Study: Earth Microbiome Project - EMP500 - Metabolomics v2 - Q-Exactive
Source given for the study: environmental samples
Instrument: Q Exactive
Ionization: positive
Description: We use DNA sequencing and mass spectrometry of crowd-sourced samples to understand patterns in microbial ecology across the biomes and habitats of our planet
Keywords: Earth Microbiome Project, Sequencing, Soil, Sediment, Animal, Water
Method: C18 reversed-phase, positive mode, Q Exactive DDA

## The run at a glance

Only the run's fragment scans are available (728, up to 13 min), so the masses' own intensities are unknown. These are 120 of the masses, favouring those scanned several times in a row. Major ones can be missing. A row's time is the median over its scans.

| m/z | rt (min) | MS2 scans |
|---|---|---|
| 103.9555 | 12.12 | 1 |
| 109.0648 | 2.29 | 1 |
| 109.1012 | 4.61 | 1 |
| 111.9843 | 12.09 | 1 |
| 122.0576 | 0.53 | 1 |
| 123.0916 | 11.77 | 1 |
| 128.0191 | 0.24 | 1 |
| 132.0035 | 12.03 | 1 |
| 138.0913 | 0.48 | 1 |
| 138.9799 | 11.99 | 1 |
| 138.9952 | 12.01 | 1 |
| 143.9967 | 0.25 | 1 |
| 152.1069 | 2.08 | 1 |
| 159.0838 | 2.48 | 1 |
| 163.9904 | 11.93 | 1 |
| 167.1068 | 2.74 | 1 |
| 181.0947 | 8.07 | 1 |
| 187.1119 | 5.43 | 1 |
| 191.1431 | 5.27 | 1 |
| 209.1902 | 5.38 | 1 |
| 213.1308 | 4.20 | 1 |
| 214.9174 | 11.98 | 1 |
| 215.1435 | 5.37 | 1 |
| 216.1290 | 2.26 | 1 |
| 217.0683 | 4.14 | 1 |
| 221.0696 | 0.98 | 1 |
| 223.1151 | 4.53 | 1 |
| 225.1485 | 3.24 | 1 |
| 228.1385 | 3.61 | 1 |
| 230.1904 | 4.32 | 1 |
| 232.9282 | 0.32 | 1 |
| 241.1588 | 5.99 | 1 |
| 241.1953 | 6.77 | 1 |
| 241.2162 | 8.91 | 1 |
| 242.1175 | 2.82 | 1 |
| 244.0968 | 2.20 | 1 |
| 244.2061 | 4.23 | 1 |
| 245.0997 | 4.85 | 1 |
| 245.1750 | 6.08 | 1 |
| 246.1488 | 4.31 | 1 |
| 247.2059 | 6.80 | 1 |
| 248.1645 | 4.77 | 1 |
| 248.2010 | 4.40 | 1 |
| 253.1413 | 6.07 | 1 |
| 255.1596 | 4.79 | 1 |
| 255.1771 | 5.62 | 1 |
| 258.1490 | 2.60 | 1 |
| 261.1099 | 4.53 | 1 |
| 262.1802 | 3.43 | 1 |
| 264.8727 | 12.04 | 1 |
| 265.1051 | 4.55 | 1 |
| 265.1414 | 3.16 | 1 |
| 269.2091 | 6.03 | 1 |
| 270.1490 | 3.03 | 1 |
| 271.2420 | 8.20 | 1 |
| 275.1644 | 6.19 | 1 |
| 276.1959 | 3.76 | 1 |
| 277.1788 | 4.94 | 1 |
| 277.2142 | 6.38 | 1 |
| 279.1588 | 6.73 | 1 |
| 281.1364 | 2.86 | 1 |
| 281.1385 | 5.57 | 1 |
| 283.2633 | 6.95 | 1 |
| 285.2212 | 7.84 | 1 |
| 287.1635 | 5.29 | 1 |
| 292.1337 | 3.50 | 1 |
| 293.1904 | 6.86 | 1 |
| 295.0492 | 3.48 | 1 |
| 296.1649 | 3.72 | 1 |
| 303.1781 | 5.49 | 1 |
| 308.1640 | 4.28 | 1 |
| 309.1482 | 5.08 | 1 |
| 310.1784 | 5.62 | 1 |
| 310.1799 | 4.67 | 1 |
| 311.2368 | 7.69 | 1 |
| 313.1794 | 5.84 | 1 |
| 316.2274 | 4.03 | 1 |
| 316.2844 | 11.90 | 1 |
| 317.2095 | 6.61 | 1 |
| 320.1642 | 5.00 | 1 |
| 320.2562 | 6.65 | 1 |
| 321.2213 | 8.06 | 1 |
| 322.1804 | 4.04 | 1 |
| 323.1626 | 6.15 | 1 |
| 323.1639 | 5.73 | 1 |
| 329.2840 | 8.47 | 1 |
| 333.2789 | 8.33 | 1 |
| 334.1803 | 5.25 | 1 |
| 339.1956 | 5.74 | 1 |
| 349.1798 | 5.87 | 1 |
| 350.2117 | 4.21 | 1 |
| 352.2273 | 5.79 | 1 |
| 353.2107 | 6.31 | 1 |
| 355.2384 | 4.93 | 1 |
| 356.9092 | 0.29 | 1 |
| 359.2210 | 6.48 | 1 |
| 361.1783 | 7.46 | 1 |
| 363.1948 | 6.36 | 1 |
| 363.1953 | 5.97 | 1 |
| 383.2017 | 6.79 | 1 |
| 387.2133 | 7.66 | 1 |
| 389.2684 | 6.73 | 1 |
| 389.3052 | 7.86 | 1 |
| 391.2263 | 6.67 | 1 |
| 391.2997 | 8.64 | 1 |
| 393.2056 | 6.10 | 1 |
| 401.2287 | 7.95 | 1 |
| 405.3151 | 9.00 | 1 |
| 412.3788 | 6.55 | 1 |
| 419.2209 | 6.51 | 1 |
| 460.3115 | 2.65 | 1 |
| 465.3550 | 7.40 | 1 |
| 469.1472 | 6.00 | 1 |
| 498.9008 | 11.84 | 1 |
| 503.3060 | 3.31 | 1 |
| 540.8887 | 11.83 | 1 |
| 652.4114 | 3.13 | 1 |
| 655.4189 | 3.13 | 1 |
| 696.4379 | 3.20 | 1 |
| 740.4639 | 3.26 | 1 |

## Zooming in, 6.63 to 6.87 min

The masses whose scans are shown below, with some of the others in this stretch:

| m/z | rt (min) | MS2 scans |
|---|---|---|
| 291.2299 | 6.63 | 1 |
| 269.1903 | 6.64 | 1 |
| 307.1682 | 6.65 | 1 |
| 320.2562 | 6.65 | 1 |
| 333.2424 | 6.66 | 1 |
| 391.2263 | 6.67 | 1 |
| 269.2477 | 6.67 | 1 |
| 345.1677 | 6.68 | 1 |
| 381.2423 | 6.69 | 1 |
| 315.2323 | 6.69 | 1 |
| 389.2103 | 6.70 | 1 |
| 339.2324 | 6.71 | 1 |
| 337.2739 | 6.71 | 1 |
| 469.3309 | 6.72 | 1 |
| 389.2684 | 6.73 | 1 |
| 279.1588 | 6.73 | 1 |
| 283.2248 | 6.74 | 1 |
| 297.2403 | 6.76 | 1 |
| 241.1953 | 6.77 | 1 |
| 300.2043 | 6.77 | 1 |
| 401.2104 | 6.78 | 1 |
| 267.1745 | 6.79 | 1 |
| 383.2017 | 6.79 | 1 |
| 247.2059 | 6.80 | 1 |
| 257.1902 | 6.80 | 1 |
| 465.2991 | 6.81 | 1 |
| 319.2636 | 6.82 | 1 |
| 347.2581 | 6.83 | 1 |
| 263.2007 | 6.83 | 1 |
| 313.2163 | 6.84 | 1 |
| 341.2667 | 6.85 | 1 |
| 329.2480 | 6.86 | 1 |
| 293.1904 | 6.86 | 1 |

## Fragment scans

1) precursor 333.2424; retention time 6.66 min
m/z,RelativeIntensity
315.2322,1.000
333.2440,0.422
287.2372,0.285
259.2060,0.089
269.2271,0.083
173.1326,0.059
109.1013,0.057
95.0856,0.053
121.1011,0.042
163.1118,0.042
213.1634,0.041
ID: Ion C21H33O3+, likely [M+H]+ of C21H32O3; structure open.
Fragment ions:
95.0856 C7H11+
109.1013 C8H13+
121.1011 C9H13+
163.1118 C11H15O+
173.1326 C13H17+
213.1634 C16H21+
259.2060 C18H27O+ (loss of C3H6O2)
269.2271 C20H29+ (loss of CH2O2 + H2O)
287.2372 C20H31O+ (loss of CH2O2)
315.2322 C21H31O2+ (loss of H2O)
333.2440 C21H33O3+ precursor

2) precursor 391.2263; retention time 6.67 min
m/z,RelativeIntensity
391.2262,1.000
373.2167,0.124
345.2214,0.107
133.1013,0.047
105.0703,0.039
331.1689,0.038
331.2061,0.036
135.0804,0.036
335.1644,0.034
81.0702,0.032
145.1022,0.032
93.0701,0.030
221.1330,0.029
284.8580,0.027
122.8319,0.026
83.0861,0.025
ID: Tentative composition C26H31O3+.
Fragment ions:
81.0702 C6H9+
83.0861 C6H11+
93.0701 C7H9+
105.0703 C8H9+
133.1013 C10H13+
135.0804 C9H11O+
145.1022 C11H13+
221.1330 C17H17+
331.1689 C23H23O2+ (loss of C3H8O)
331.2061 C24H27O+ (loss of C2H4O2)
335.1644 C22H23O3+ (loss of C4H8)
345.2214 C25H29O+ (loss of CH2O2)
373.2167 C26H29O2+ (loss of H2O)
391.2262 C26H31O3+ precursor

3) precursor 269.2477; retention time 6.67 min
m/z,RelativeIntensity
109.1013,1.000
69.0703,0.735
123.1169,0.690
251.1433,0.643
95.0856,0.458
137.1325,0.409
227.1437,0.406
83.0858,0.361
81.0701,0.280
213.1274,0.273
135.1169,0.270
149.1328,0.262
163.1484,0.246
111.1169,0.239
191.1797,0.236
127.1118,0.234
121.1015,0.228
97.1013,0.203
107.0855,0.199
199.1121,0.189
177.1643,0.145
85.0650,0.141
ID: Ion C17H33O2+, likely [M+H]+ of C17H32O2; structure open.
Fragment ions:
69.0703 C5H9+
81.0701 C6H9+
83.0858 C6H11+
85.0650 C5H9O+
95.0856 C7H11+
97.1013 C7H13+
107.0855 C8H11+
109.1013 C8H13+
111.1169 C8H15+
121.1015 C9H13+
123.1169 C9H15+
127.1118 C8H15O+
135.1169 C10H15+
137.1325 C10H17+
191.1797 C14H23+

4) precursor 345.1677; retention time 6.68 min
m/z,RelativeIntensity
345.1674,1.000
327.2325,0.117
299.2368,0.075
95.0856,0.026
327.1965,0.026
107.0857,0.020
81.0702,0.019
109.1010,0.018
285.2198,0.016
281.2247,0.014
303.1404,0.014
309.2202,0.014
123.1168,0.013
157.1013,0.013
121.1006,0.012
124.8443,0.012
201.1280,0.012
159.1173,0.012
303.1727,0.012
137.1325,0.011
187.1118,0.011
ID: Fragments with one fitting formula: 159.1173 C12H15+, 157.1013 C12H13+, 137.1325 C10H17+, 123.1168 C9H15+, 109.1010 C8H13+, 107.0857 C8H11+, 95.0856 C7H11+, 81.0702 C6H9+.

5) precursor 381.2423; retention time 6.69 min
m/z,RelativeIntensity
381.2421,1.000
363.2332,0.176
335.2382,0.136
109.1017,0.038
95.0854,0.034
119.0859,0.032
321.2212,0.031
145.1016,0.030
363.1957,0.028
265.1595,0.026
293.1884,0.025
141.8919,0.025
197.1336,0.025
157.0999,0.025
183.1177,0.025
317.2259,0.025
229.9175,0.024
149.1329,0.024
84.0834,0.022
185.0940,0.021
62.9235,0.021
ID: Ion formula C25H33O3+; adduct and structure open.
Fragment ions:
95.0854 C7H11+
109.1017 C8H13+
119.0859 C9H11+
145.1016 C11H13+
149.1329 C11H17+
183.1177 C14H15+
265.1595 C19H21O+
317.2259 C24H29+ (loss of CH2O2 + H2O)
321.2212 C23H29O+ (loss of C2H4O2)
335.2382 C24H31O+ (loss of CH2O2)
363.2332 C25H31O2+ (loss of H2O)
381.2421 C25H33O3+ precursor

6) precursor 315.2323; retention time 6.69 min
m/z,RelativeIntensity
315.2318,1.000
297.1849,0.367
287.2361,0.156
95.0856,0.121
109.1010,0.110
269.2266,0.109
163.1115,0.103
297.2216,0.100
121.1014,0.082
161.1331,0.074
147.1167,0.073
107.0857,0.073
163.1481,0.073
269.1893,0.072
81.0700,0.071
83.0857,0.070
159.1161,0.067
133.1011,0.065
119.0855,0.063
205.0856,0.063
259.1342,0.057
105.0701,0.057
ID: Comes out with scan 1, and together they fit one molecule, C21H32O3, as [M+H]+ there and [M+H-H2O]+ here. The ion is then C21H31O2+.
Fragment ions:
81.0700 C6H9+
83.0857 C6H11+
95.0856 C7H11+
105.0701 C8H9+
107.0857 C8H11+
109.1010 C8H13+
119.0855 C9H11+
121.1014 C9H13+
133.1011 C10H13+
147.1167 C11H15+
159.1161 C12H15+
161.1331 C12H17+
163.1115 C11H15O+
163.1481 C12H19+
269.1893 C19H25O+ (loss of C2H6O)
269.2266 C20H29+ (loss of CH2O2)
287.2361 C20H31O+ (loss of CO)
297.2216 C21H29O+ (loss of H2O)
315.2318 C21H31O2+ precursor

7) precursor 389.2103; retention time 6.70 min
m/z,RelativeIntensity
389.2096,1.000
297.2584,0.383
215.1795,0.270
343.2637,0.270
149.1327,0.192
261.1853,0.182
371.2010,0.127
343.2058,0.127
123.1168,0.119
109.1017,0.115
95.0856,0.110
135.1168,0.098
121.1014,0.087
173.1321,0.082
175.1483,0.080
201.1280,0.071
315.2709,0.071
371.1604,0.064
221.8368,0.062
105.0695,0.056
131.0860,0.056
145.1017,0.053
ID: Losses from the precursor: CH2O2 to 343.2058. Fragments with one fitting formula: 173.1321 C13H17+, 149.1327 C11H17+, 145.1017 C11H13+, 135.1168 C10H15+, 131.0860 C10H11+, 123.1168 C9H15+, 121.1014 C9H13+, 109.1017 C8H13+, 105.0695 C8H9+, 95.0856 C7H11+.

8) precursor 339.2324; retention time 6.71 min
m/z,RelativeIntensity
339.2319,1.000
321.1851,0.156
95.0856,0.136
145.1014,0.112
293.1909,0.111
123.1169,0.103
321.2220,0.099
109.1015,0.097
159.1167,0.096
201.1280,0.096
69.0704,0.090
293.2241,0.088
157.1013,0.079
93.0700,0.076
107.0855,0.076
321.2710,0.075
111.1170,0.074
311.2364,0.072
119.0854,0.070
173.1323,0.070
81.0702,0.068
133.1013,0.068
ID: Tentative composition C23H31O2+.
Fragment ions:
69.0704 C5H9+
81.0702 C6H9+
93.0700 C7H9+
95.0856 C7H11+
107.0855 C8H11+
109.1015 C8H13+
111.1170 C8H15+
119.0854 C9H11+
123.1169 C9H15+
133.1013 C10H13+
145.1014 C11H13+
157.1013 C12H13+
159.1167 C12H15+
173.1323 C13H17+
201.1280 C14H17O+
293.1909 C21H25O+ (loss of C2H6O)
311.2364 C22H31O+ (loss of CO)
321.2220 C23H29O+ (loss of H2O)
339.2319 C23H31O2+ precursor

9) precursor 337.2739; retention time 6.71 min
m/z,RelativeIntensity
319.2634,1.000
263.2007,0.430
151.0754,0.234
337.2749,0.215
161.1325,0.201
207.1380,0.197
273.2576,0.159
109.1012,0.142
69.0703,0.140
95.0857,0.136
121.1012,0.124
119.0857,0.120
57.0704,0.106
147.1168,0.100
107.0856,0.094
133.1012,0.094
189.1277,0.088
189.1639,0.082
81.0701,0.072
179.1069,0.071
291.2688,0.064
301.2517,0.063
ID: Ion C21H37O3+, likely [M+H]+ of C21H36O3; structure open.
Fragment ions:
57.0704 C4H9+
69.0703 C5H9+
81.0701 C6H9+
95.0857 C7H11+
107.0856 C8H11+
109.1012 C8H13+
119.0857 C9H11+
121.1012 C9H13+
133.1012 C10H13+
147.1168 C11H15+
151.0754 C9H11O2+
161.1325 C12H17+
179.1069 C11H15O2+
189.1639 C14H21+
207.1380 C13H19O2+
263.2007 C17H27O2+ (loss of C4H10O)
273.2576 C20H33+ (loss of CH2O2 + H2O)
291.2688 C20H35O+ (loss of CH2O2)
301.2517 C21H33O+ (loss of 2 H2O)
319.2634 C21H35O2+ (loss of H2O)
337.2749 C21H37O3+ precursor

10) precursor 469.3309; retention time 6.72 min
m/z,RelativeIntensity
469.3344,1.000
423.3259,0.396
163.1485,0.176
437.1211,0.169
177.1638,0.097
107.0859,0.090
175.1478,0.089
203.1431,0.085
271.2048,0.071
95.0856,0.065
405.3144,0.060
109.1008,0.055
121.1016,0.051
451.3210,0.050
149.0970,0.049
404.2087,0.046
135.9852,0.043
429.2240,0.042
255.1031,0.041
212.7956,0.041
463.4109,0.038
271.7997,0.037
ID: Losses from the precursor: H2O to 451.3210, CH2O2 to 423.3259, CH2O2 + H2O to 405.3144. Fragments with one fitting formula: 163.1485 C12H19+, 121.1016 C9H13+, 109.1008 C8H13+, 107.0859 C8H11+, 95.0856 C7H11+.

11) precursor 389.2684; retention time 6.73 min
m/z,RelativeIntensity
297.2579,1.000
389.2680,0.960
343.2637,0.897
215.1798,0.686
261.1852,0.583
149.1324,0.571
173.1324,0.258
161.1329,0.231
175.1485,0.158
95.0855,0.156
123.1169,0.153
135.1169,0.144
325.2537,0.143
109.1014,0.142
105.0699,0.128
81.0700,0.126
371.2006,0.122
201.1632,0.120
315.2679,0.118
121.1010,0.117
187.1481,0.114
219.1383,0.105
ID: Ion formula C24H37O4+; adduct and structure open.
Fragment ions:
81.0700 C6H9+
95.0855 C7H11+
105.0699 C8H9+
109.1014 C8H13+
121.1010 C9H13+
123.1169 C9H15+
135.1169 C10H15+
149.1324 C11H17+
161.1329 C12H17+
173.1324 C13H17+
175.1485 C13H19+
187.1481 C14H19+
201.1632 C15H21+
215.1798 C16H23+
219.1383 C14H19O2+
261.1852 C17H25O2+
297.2579 C22H33+ (loss of C2H4O4)
315.2679 C22H35O+ (loss of C2H2O3)
325.2537 C23H33O+ (loss of CH2O2 + H2O)
343.2637 C23H35O2+ (loss of CH2O2)
389.2680 C24H37O4+ precursor

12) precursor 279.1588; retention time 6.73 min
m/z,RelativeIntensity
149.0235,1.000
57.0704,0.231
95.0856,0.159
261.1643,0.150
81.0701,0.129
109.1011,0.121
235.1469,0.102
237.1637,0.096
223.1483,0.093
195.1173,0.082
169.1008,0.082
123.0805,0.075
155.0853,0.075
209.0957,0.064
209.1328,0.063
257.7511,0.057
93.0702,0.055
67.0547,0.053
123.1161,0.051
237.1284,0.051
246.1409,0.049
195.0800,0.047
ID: Ion C16H23O4+, likely [M+H]+ of C16H22O4; structure open. Likely class: Benzene and substituted derivatives.
Fragment ions:
57.0704 C4H9+
67.0547 C5H7+
81.0701 C6H9+
93.0702 C7H9+
95.0856 C7H11+
109.1011 C8H13+
123.0805 C8H11O+
123.1161 C9H15+
149.0235 C8H5O3+
169.1008 C13H13+
195.0800 C14H11O+
195.1173 C15H15+
209.0957 C15H13O+
Ranked candidates for C16H22O4 [M+H]+:
Dibutyl phthalate, CCCCOC(=O)c1ccccc1C(=O)OCCCC, p=0.34
Diisobutyl phthalate, CC(C)COC(=O)c1ccccc1C(=O)OCC(C)C, p=0.05
something else, p=0.61

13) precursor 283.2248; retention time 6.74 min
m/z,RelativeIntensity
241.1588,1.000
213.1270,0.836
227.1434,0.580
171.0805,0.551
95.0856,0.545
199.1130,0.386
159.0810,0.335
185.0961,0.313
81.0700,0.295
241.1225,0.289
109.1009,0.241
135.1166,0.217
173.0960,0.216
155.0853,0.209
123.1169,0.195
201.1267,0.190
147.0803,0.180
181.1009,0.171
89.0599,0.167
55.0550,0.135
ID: Fragments with one fitting formula: 135.1166 C10H15+, 109.1009 C8H13+, 89.0599 C4H9O2+, 81.0700 C6H9+. Possible markers: 89.0599 (polyethylene glycol unit).

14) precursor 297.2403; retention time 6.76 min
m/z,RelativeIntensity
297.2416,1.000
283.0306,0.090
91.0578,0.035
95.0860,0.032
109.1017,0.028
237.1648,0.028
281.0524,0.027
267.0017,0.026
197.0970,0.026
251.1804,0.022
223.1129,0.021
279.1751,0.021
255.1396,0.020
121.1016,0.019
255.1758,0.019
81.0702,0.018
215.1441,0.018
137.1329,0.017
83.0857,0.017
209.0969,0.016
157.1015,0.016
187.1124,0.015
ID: Fragments with one fitting formula: 95.0860 C7H11+, 83.0857 C6H11+, 81.0702 C6H9+.

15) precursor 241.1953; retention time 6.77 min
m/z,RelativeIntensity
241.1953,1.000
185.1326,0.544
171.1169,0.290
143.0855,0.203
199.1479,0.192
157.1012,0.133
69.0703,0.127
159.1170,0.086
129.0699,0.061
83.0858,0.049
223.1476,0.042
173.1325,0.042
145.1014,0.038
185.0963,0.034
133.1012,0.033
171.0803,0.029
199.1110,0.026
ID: Ion formula C18H25+; adduct and structure open.
Fragment ions:
69.0703 C5H9+
83.0858 C6H11+
129.0699 C10H9+
133.1012 C10H13+
143.0855 C11H11+ (loss of C7H14)
145.1014 C11H13+ (loss of C7H12)
157.1012 C12H13+ (loss of C6H12)
159.1170 C12H15+ (loss of C6H10)
171.1169 C13H15+ (loss of C5H10)
173.1325 C13H17+ (loss of C5H8)
185.1326 C14H17+ (loss of C4H8)
199.1479 C15H19+ (loss of C3H6)
241.1953 C18H25+ precursor

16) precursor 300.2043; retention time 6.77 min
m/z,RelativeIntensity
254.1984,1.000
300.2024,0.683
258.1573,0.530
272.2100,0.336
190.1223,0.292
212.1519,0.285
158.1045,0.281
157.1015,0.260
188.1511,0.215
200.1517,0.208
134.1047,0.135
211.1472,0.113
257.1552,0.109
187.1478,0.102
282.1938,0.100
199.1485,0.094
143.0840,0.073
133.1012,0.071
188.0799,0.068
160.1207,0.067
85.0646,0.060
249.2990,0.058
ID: Losses from the precursor: CO to 272.2100, C3H6 to 258.1573, CH2O2 to 254.1984. Fragments with one fitting formula: 133.1012 C10H13+, 85.0646 C5H9O+.

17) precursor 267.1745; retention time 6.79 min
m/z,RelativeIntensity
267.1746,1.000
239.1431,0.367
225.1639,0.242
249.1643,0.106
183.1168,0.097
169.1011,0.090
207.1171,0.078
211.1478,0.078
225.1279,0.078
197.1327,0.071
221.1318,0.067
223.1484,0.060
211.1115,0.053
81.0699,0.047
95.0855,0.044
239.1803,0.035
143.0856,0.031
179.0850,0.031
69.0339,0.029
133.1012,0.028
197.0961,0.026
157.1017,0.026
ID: Ion formula C19H23O+; adduct and structure open.
Fragment ions:
69.0339 C4H5O+
81.0699 C6H9+
95.0855 C7H11+
133.1012 C10H13+
143.0856 C11H11+
157.1017 C12H13+
169.1011 C13H13+ (loss of C6H10O)
179.0850 C14H11+ (loss of C5H12O)
183.1168 C14H15+ (loss of C5H8O)
197.0961 C14H13O+ (loss of C5H10)
197.1327 C15H17+ (loss of C4H6O)
207.1171 C16H15+ (loss of C3H8O)
211.1115 C15H15O+ (loss of C4H8)
211.1478 C16H19+ (loss of C3H4O)
221.1318 C17H17+ (loss of C2H6O)
223.1484 C17H19+ (loss of C2H4O)
225.1279 C16H17O+ (loss of C3H6)
225.1639 C17H21+ (loss of C2H2O)
239.1431 C17H19O+ (loss of C2H4)
239.1803 C18H23+ (loss of CO)
249.1643 C19H21+ (loss of H2O)
267.1746 C19H23O+ precursor

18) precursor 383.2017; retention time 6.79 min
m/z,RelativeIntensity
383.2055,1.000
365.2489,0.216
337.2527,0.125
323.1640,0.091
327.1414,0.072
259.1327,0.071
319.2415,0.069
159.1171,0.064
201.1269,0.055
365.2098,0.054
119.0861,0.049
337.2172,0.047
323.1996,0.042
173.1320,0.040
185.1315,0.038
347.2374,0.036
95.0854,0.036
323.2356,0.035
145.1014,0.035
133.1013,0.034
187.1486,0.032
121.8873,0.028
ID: Fragments with one fitting formula: 173.1320 C13H17+, 159.1171 C12H15+, 145.1014 C11H13+, 133.1013 C10H13+, 119.0861 C9H11+, 95.0854 C7H11+.

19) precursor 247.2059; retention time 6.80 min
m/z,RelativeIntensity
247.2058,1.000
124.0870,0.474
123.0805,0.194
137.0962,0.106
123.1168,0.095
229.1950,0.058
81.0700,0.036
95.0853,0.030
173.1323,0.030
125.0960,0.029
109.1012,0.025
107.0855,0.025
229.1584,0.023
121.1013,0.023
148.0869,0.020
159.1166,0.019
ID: Ion formula C17H27O+; adduct and structure open.

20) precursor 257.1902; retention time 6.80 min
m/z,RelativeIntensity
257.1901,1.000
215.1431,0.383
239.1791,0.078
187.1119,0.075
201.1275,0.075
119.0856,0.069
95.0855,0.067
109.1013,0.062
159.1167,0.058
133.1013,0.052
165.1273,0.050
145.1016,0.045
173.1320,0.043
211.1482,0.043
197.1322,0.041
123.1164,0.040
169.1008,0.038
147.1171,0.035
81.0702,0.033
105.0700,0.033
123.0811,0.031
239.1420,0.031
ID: Ion formula C18H25O+; adduct and structure open.
Fragment ions:
81.0702 C6H9+
95.0855 C7H11+
105.0700 C8H9+
109.1013 C8H13+
119.0856 C9H11+
123.0811 C8H11O+
123.1164 C9H15+
133.1013 C10H13+
145.1016 C11H13+
147.1171 C11H15+
159.1167 C12H15+ (loss of C6H10O)
165.1273 C11H17O+ (loss of C7H8)
169.1008 C13H13+ (loss of C5H12O)
173.1320 C13H17+ (loss of C5H8O)
187.1119 C13H15O+ (loss of C5H10)
197.1322 C15H17+ (loss of C3H8O)
201.1275 C14H17O+ (loss of C4H8)
211.1482 C16H19+ (loss of C2H6O)
215.1431 C15H19O+ (loss of C3H6)
239.1791 C18H23+ (loss of H2O)
257.1901 C18H25O+ precursor

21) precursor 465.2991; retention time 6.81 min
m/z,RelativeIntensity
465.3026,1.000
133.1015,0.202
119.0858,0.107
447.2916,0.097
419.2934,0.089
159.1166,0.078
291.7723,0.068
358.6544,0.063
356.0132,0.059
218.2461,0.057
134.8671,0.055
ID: Tentative composition C30H41O4+.
Fragment ions:
119.0858 C9H11+
133.1015 C10H13+
159.1166 C12H15+
419.2934 C29H39O2+ (loss of CH2O2)
465.3026 C30H41O4+ precursor
Ranked candidates for C30H40O4 [M+H]+:
Perovskone B, CC1=CC(=O)C23CCC4C(C)(C)CCCC45CC24C1CC1C(C)(C)OC(=C(C(C)C)C3=O)C14O5, p=0.05
CC(C=O)=CC=CC(C)=CC=CC=C(C)C=CC=C(C)C(=O)CC12OC1(C)CC(O)CC2(C)C, p=0.04
CC1=CCC23CCC4C(C)(C)C=CCC45CC24C1CC1C(C)(C)OC(=C(C(C)CO)C3=O)C14O5 (in silico), p=0.03
something else, p=0.88

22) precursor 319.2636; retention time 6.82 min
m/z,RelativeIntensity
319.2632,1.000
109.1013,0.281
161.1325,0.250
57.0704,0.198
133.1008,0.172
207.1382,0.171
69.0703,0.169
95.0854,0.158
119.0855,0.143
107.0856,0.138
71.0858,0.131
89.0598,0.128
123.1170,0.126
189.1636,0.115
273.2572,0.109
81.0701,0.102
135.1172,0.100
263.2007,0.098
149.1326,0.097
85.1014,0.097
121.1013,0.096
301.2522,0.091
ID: Ion formula C21H35O2+; adduct and structure open.
Fragment ions:
57.0704 C4H9+
69.0703 C5H9+
71.0858 C5H11+
81.0701 C6H9+
85.1014 C6H13+
95.0854 C7H11+
107.0856 C8H11+
109.1013 C8H13+
119.0855 C9H11+
121.1013 C9H13+
123.1170 C9H15+
133.1008 C10H13+
135.1172 C10H15+
149.1326 C11H17+
161.1325 C12H17+
189.1636 C14H21+
207.1382 C13H19O2+
263.2007 C17H27O2+ (loss of C4H8)
273.2572 C20H33+ (loss of CH2O2)
301.2522 C21H33O+ (loss of H2O)
319.2632 C21H35O2+ precursor

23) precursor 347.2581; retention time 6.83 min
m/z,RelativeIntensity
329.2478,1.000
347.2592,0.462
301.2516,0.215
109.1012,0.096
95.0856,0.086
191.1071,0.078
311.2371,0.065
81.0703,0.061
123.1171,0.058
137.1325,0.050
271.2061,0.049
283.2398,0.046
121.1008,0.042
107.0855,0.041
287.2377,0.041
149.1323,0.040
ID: Ion formula C22H35O3+; adduct and structure open.
Fragment ions:
81.0703 C6H9+
95.0856 C7H11+
107.0855 C8H11+
109.1012 C8H13+
121.1008 C9H13+
123.1171 C9H15+
137.1325 C10H17+
149.1323 C11H17+
191.1071 C12H15O2+
271.2061 C19H27O+ (loss of C3H8O2)
287.2377 C20H31O+ (loss of C2H4O2)
301.2516 C21H33O+ (loss of CH2O2)
311.2371 C22H31O+ (loss of 2 H2O)
329.2478 C22H33O2+ (loss of H2O)
347.2592 C22H35O3+ precursor

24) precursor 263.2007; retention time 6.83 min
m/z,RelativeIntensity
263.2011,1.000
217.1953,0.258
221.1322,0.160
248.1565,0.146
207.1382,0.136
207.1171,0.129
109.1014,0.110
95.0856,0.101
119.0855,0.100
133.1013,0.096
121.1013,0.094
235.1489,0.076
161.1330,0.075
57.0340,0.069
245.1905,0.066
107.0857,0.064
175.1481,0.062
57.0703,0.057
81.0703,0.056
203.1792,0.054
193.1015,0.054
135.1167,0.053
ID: Ion formula C17H27O2+; adduct and structure open.
Fragment ions:
57.0340 C3H5O+
57.0703 C4H9+
81.0703 C6H9+
95.0856 C7H11+
107.0857 C8H11+
109.1014 C8H13+
119.0855 C9H11+
121.1013 C9H13+
133.1013 C10H13+
135.1167 C10H15+
161.1330 C12H17+
175.1481 C13H19+ (loss of C4H8O2)
203.1792 C15H23+ (loss of C2H4O2)
207.1382 C13H19O2+ (loss of C4H8)
217.1953 C16H25+ (loss of CH2O2)
245.1905 C17H25O+ (loss of H2O)
263.2011 C17H27O2+ precursor

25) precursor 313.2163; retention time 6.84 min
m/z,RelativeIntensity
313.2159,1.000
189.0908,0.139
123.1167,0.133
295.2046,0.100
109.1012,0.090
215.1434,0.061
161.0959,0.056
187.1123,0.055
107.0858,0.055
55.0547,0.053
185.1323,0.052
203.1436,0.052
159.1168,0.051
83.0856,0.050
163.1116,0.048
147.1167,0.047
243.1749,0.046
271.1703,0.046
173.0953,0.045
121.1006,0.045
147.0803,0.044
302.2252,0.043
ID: Ion formula C21H29O2+; adduct and structure open.
Fragment ions:
55.0547 C4H7+
83.0856 C6H11+
107.0858 C8H11+
109.1012 C8H13+
121.1006 C9H13+
123.1167 C9H15+
147.0803 C10H11O+
147.1167 C11H15+
159.1168 C12H15+
161.0959 C11H13O+
163.1116 C11H15O+
173.0953 C12H13O+
185.1323 C14H17+
187.1123 C13H15O+
189.0908 C12H13O2+
203.1436 C14H19O+
215.1434 C15H19O+ (loss of C6H10O)
243.1749 C17H23O+ (loss of C4H6O)
271.1703 C18H23O2+ (loss of C3H6)
313.2159 C21H29O2+ precursor

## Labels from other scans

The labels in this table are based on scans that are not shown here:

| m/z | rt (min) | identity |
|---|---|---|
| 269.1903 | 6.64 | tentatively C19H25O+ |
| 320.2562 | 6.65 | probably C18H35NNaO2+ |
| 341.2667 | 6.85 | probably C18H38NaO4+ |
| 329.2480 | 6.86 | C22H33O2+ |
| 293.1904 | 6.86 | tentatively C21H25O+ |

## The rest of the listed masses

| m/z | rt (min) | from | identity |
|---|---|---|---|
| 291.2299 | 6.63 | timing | probably [M+Na]+ of the molecule that gives 269.2477 (C17H32O2) |
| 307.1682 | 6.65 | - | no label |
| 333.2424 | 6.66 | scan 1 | probably C21H32O3 [M+H]+ |
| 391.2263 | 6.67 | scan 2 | tentatively C26H31O3+ |
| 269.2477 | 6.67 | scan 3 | probably C17H32O2 [M+H]+ |
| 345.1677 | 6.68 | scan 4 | no label |
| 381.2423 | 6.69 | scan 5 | C25H33O3+ |
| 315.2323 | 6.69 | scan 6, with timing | probably [M+H-H2O]+ of the molecule that gives 333.2424 (C21H32O3) |
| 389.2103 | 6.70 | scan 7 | no label |
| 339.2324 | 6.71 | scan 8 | tentatively C23H31O2+ |
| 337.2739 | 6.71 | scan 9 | probably C21H36O3 [M+H]+ |
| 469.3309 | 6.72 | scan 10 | no label |
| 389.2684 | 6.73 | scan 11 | C24H37O4+ |
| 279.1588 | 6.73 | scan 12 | probably C16H22O4 [M+H]+ |
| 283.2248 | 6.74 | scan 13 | no label |
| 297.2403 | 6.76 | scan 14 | no label |
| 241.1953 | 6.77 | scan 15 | C18H25+ |
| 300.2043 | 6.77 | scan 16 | no label |
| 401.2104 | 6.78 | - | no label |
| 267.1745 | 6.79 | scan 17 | C19H23O+ |
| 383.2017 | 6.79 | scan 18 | no label |
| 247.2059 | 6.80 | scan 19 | probably C17H27O+ |
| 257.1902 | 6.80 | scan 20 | C18H25O+ |
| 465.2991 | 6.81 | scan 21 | tentatively C30H41O4+ |
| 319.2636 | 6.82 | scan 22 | C21H35O2+ |
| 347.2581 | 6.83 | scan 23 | C22H35O3+ |
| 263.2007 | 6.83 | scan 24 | C17H27O2+ |
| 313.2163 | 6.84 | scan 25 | C21H29O2+ |

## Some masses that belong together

- At 6.66 min, 2 masses probably come from one molecule, C21H32O3: 333.2424 [M+H]+ and 315.2323 [M+H-H2O]+.
- At 6.67 min, 2 masses probably come from one molecule, C17H32O2: 269.2477 [M+H]+ and 291.2299 [M+Na]+.